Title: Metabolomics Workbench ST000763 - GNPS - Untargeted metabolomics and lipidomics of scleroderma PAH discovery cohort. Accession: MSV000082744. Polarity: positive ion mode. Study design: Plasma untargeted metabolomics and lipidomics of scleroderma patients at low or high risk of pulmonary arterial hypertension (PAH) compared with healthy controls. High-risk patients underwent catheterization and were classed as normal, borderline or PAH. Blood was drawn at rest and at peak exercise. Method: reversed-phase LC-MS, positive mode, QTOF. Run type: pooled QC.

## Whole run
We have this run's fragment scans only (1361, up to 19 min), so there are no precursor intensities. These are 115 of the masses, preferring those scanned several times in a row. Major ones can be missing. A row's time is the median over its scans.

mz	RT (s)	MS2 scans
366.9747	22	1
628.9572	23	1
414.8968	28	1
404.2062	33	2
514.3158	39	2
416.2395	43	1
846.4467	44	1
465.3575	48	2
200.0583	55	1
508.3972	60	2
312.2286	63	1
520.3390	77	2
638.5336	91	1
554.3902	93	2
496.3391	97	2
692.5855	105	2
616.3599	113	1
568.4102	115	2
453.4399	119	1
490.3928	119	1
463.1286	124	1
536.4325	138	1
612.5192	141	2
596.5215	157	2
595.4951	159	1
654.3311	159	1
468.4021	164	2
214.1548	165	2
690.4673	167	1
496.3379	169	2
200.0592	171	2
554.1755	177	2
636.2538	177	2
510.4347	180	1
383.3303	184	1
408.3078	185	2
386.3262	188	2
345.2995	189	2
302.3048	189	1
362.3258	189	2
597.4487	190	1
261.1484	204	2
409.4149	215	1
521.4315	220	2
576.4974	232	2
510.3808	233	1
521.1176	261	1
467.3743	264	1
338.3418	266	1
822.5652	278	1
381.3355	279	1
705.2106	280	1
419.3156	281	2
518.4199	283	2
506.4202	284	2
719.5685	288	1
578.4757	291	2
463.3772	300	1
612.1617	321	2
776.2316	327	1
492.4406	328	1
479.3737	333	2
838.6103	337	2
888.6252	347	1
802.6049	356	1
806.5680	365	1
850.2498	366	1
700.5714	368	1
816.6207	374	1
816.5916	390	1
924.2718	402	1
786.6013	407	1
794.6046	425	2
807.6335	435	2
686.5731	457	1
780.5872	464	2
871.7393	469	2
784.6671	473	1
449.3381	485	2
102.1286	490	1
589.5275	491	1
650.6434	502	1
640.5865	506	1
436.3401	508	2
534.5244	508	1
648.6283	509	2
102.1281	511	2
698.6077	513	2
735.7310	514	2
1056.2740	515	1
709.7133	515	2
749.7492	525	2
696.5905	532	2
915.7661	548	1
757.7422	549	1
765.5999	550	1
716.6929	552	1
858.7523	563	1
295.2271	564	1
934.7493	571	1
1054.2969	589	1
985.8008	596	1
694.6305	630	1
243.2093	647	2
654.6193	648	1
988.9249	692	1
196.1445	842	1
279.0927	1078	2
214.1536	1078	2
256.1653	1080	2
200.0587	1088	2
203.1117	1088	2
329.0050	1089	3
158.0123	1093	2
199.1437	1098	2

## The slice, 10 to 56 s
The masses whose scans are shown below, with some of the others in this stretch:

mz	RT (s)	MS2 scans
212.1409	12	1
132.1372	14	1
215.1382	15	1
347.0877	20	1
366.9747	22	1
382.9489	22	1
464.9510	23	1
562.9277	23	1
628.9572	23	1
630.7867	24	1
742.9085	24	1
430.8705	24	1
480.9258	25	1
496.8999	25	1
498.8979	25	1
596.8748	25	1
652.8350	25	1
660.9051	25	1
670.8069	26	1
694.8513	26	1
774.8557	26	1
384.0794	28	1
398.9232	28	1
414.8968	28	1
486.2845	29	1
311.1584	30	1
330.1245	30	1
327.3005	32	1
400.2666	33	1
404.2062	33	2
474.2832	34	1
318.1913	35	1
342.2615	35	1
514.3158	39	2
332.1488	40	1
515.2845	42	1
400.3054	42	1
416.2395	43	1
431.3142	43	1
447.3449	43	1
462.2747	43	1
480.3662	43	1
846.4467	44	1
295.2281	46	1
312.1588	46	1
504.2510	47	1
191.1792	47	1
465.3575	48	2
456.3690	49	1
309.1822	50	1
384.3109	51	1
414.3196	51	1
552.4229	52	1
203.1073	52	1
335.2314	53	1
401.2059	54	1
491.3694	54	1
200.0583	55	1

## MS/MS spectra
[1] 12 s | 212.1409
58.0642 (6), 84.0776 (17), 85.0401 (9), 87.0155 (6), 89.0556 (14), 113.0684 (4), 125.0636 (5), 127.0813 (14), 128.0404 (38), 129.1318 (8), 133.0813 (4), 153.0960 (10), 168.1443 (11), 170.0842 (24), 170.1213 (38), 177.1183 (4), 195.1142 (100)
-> Losses from the precursor: NH3 to 195.1142. Low-mass fragments fit 85.0401 C3H5N2O+, 58.0642 C3H8N+.

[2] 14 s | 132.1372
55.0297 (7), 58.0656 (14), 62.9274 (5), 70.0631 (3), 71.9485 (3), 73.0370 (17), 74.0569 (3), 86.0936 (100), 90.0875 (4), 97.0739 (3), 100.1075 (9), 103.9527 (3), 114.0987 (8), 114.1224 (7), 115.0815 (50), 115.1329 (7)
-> Low-mass fragments fit 58.0656 C3H8N+.

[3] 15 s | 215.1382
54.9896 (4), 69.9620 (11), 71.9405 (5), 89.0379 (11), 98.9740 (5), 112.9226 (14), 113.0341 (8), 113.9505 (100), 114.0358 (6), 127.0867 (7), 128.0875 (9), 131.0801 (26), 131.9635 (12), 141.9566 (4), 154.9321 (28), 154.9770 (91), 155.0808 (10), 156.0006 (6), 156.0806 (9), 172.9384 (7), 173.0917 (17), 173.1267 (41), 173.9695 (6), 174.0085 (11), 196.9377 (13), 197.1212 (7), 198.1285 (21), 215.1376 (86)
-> Tentative composition C10H19N2O3+. Another ion of the same compound would help confirm this. Some main peaks are unassigned, so the spectrum may be mixed.

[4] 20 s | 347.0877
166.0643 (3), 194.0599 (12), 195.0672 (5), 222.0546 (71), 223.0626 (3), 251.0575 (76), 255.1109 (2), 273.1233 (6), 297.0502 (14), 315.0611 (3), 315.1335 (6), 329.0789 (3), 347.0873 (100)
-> [M+H]+ of C16H14N2O7; a weak lead is COC(=O)c1c(C)nc(CO)c(C(=O)O)c1-c1ccccc1[N+](=O)[O-] or something close to it. (p = 0.52). Class: Benzene and substituted derivatives.
Ranked candidates for C16H14N2O7 [M+H]+: 0.35 COC(=O)c1c(C)nc(CO)c(C(=O)O)c1-c1ccccc1[N+](=O)[O-] | 0.04 COC(=O)c1c(C)nc(CO)c(C(=O)O)c1-c1cccc([N+](=O)[O-])c1 (in silico) | 0.61 none of these
Assigned peaks: 166.0643 C12H8N+ loss of C4H7NO7 | 194.0599 C13H8NO+ loss of C3H7NO6 | 222.0546 C14H8NO2+ loss of C2H7NO5 | 251.0575 C15H9NO3+• | 297.0502 C15H9N2O5+ | 315.0611 C15H11N2O6+ loss of CH4O | 329.0789 C16H13N2O6+ loss of H2O | 347.0873 C16H15N2O7+ precursor

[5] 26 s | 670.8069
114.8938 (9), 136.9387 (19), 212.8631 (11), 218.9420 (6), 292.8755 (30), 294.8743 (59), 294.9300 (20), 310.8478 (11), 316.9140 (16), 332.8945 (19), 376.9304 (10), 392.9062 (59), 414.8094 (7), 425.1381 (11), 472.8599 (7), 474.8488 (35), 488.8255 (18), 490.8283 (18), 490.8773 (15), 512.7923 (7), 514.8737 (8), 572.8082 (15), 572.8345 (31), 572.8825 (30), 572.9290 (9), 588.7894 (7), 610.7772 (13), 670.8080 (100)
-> Reads as inorganic or metal-containing ion. (p = 0.80)

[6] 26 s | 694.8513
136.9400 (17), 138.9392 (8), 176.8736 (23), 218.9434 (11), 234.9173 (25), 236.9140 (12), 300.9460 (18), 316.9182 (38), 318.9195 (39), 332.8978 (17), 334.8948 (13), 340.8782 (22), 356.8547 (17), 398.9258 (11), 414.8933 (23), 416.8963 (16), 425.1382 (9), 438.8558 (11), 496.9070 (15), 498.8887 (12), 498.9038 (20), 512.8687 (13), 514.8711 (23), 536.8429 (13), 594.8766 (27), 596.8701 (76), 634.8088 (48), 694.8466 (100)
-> Reads as inorganic or metal-containing ion. (p = 0.80)

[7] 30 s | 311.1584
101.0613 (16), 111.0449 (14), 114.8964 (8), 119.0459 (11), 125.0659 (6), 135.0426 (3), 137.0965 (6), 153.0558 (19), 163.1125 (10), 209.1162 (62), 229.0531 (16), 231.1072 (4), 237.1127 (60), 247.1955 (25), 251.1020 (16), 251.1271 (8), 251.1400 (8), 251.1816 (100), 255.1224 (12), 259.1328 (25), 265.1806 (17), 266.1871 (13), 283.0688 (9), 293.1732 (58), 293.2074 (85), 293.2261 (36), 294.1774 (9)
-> Low-mass fragments fit 111.0449 C6H7O2+.

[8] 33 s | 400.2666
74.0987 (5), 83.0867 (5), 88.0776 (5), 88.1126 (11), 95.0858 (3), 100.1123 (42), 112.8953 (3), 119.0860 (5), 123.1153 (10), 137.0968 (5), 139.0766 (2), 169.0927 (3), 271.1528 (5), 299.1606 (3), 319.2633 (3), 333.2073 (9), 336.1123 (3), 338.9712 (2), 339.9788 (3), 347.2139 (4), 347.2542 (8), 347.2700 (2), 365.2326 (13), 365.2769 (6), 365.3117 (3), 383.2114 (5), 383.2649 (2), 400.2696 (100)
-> Low-mass fragments fit 137.0968 C9H13O+, 119.0860 C9H11+, 100.1123 C6H14N+, 95.0858 C7H11+, 88.1126 C5H14N+. Ranked ion formulas (unconfirmed): C21H38NO6+, score 0.10.

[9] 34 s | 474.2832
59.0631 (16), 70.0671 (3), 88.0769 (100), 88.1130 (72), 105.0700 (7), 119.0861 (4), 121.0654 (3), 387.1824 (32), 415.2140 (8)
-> Low-mass fragments fit 105.0700 C8H9+, 88.1130 C5H14N+, 88.0769 C4H10NO+. Ranked ion formulas (unconfirmed): C27H40NO6+, score 0.33.

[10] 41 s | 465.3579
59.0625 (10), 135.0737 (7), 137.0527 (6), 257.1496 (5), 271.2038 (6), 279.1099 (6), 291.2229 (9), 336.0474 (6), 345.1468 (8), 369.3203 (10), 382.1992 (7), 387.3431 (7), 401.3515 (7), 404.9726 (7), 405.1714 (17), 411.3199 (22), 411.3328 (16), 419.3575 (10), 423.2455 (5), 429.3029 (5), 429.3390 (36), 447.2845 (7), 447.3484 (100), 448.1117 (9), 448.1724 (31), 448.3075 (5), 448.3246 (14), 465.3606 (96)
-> Tentative composition C28H49O5+. (p = 0.88).
Assigned peaks: 429.3390 C28H45O3+ loss of 2 H2O | 447.3484 C28H47O4+ loss of H2O | 465.3606 C28H49O5+ precursor

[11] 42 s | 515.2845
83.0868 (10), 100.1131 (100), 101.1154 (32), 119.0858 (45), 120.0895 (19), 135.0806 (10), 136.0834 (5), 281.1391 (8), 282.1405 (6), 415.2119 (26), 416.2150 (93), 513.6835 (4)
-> Low-mass fragments fit 119.0858 C9H11+, 100.1131 C6H14N+.

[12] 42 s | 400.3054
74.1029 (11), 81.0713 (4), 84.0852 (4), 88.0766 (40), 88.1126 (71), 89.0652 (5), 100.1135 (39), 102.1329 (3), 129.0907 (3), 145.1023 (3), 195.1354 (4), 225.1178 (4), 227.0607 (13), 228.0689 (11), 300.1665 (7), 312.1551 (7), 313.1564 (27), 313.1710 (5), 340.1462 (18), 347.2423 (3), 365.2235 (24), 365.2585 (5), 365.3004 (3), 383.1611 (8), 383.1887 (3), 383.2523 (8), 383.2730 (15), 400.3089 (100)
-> Tentative composition C22H42NO5+.

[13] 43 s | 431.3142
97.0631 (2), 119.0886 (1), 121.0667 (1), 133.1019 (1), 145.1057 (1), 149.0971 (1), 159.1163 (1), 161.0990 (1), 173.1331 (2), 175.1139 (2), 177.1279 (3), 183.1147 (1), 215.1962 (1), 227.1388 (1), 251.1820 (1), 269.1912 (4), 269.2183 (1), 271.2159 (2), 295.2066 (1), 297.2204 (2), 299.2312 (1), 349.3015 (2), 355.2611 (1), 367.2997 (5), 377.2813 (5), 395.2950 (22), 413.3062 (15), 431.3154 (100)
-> Likely CC(CCCC(C)C1CCC2C3C(O)CC4=CC(=O)CCC4(C)C3CCC12C)C(=O)O (C27H42O4, [M+H]+). (p = 0.82). Class: Steroids and steroid derivatives.
Ranked candidates for C27H42O4 [M+H]+: 0.82 CC(CCCC(C)C1CCC2C3C(O)CC4=CC(=O)CCC4(C)C3CCC12C)C(=O)O | 0.03 CC(CCCC(C)C1C(O)CC2C3CC=C4CC(=O)CCC4(C)C3CCC21C)C(=O)O | 0.15 none of these
Assigned peaks: 133.1019 C10H13+ | 149.0971 C10H13O+ | 159.1163 C12H15+ | 173.1331 C13H17+ | 177.1279 C12H17O+ | 269.1912 C19H25O+ loss of C8H18O3 | 297.2204 C21H29O+ loss of C6H14O3 | 355.2611 C24H35O2+ loss of C3H8O2 | 367.2997 C26H39O+ loss of CH2O2 + H2O | 377.2813 C27H37O+ loss of 3 H2O | 395.2950 C27H39O2+ loss of 2 H2O | 413.3062 C27H41O3+ loss of H2O | 431.3154 C27H43O4+ precursor

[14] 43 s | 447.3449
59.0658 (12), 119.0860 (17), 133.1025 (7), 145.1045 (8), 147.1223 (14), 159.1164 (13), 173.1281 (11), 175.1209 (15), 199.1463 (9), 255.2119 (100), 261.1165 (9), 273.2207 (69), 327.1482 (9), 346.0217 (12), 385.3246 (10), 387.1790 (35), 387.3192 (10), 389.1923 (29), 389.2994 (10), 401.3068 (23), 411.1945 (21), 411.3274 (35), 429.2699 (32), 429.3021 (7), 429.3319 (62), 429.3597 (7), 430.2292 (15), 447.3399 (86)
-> Ion C28H47O4+, likely [M+H]+ of C28H46O4; structure open.

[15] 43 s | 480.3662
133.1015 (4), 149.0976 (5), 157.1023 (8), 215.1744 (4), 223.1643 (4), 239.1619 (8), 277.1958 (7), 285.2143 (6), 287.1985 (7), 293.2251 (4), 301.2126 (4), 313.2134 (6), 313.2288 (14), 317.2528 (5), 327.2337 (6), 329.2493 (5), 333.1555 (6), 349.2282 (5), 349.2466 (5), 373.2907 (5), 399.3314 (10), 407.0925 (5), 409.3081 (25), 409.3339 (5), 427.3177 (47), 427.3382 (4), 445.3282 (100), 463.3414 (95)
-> Tentative composition C28H50NO5+. (p = 0.80). Class: Steroids and steroid derivatives.
Assigned peaks: 157.1023 C12H13+ | 409.3081 C28H41O2+ | 427.3177 C28H43O3+ loss of 2 H2O + NH3 | 445.3282 C28H45O4+ loss of H2O + NH3 | 463.3414 C28H47O5+ loss of NH3

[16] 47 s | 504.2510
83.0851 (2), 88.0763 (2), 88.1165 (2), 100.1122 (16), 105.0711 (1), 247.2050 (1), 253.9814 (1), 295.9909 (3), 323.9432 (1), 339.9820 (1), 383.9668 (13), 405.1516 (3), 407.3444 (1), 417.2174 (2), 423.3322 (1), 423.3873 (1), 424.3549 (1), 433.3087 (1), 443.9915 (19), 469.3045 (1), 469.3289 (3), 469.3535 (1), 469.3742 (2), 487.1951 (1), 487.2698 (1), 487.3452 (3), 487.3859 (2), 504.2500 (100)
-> Low-mass fragments fit 100.1122 C6H14N+, 88.0763 C4H10NO+, 83.0851 C6H11+.

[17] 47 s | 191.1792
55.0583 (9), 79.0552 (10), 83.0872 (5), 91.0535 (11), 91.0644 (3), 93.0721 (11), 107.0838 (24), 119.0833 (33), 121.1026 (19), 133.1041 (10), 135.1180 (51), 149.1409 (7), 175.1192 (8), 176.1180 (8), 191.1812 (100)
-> Losses from the precursor: C4H8 to 135.1180. Low-mass fragments fit 135.1180 C10H15+, 79.0552 C6H7+.

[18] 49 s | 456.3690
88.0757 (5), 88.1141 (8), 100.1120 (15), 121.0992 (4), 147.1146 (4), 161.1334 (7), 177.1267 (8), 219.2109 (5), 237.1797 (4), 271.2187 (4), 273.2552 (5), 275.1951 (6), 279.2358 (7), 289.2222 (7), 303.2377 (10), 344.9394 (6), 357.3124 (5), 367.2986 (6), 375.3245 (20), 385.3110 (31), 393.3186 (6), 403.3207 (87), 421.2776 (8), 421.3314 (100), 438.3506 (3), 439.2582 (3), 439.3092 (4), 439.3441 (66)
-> Ion C26H50NO5+, likely [M+NH4]+ of C26H46O5; structure open. (p = 0.84).
Assigned peaks: 161.1334 C12H17+ | 177.1267 C12H17O+ | 219.2109 C16H27+ | 367.2986 C26H39O+ | 375.3245 C25H43O2+ | 385.3110 C26H41O2+ | 403.3207 C26H43O3+ loss of 2 H2O + NH3 | 421.3314 C26H45O4+ loss of H2O + NH3 | 439.3441 C26H47O5+ loss of NH3

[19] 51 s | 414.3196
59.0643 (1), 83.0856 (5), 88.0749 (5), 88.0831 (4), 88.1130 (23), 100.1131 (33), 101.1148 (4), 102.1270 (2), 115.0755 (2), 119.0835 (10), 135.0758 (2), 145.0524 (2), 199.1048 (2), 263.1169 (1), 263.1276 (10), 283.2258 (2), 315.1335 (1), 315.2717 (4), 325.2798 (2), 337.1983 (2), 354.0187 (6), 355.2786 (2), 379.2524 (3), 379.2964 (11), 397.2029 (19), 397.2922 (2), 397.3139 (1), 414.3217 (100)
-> Low-mass fragments fit 102.1270 C6H16N+, 100.1131 C6H14N+, 88.1130 C5H14N+, 88.0749 C4H10NO+, 83.0856 C6H11+.

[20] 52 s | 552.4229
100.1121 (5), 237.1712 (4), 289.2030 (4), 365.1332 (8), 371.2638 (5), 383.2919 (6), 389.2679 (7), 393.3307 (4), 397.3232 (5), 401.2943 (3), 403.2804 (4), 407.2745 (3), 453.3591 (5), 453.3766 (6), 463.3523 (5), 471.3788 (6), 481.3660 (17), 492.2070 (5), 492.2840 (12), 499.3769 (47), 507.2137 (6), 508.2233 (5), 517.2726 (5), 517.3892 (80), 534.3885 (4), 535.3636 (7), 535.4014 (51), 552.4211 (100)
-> Losses from the precursor: H2O + NH3 to 517.3892. Low-mass fragments fit 100.1121 C6H14N+.

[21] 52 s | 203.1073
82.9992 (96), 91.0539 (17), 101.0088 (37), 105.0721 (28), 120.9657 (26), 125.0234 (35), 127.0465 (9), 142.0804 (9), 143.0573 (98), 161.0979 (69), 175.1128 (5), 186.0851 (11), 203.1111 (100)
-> Losses from the precursor: C2H2O to 161.0979. Low-mass fragments fit 91.0539 C7H7+.

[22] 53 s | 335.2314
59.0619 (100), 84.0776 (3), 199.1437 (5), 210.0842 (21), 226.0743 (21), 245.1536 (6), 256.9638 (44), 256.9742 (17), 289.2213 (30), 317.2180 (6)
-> Tentative composition C19H31N2O3+. Another ion of the same compound would help confirm this.

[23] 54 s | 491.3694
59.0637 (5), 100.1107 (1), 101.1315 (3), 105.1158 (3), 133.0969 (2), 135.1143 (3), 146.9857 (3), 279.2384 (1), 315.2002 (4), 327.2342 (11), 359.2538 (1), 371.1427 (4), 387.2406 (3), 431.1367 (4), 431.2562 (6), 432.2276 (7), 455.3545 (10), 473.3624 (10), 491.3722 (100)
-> Tentative composition C30H51O5+. This scan alone may not settle the call.

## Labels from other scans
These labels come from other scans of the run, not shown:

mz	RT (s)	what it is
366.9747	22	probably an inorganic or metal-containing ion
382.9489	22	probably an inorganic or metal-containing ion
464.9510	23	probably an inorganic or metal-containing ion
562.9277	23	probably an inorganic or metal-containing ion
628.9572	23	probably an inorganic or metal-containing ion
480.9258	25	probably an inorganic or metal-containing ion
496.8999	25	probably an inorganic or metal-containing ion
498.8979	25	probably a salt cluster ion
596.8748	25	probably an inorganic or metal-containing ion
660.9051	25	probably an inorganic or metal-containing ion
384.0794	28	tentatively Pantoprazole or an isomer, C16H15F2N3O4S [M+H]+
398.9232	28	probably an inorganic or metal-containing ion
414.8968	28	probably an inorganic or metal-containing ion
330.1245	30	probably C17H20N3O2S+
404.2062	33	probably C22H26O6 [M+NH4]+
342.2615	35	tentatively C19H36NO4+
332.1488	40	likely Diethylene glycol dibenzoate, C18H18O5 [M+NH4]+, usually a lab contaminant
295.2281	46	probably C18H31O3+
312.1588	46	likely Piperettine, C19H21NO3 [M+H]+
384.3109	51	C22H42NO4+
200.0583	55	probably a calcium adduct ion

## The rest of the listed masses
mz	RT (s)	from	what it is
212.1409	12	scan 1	unassigned
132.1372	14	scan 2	unassigned
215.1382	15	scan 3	tentatively C10H19N2O3+ (the spectrum may be mixed)
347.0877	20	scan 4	tentatively COC(=O)c1c(C)nc(CO)c(C(=O)O)c1-c1ccccc1[N+](=O)[O-] or an isomer, C16H14N2O7 [M+H]+
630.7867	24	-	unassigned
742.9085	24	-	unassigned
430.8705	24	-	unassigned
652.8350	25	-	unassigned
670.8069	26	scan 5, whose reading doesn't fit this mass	unassigned
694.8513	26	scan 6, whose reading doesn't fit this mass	unassigned
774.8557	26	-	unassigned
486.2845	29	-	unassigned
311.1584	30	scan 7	unassigned
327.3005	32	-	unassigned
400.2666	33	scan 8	unassigned
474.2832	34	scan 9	unassigned
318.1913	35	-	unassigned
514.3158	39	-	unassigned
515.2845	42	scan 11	unassigned
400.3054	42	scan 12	tentatively C22H42NO5+
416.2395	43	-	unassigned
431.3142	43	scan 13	likely CC(CCCC(C)C1CCC2C3C(O)CC4=CC(=O)CCC4(C)C3CCC12C)C(=O)O, C27H42O4 [M+H]+
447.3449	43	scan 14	probably C28H46O4 [M+H]+
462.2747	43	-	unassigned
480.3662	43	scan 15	tentatively C28H50NO5+
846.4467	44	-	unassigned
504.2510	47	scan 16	unassigned
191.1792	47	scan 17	unassigned
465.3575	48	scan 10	tentatively C28H49O5+
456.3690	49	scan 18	probably C26H46O5 [M+NH4]+
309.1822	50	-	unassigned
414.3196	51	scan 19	unassigned
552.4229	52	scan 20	unassigned
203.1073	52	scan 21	unassigned
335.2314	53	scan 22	tentatively C19H31N2O3+
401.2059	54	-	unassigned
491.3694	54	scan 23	tentatively C30H51O5+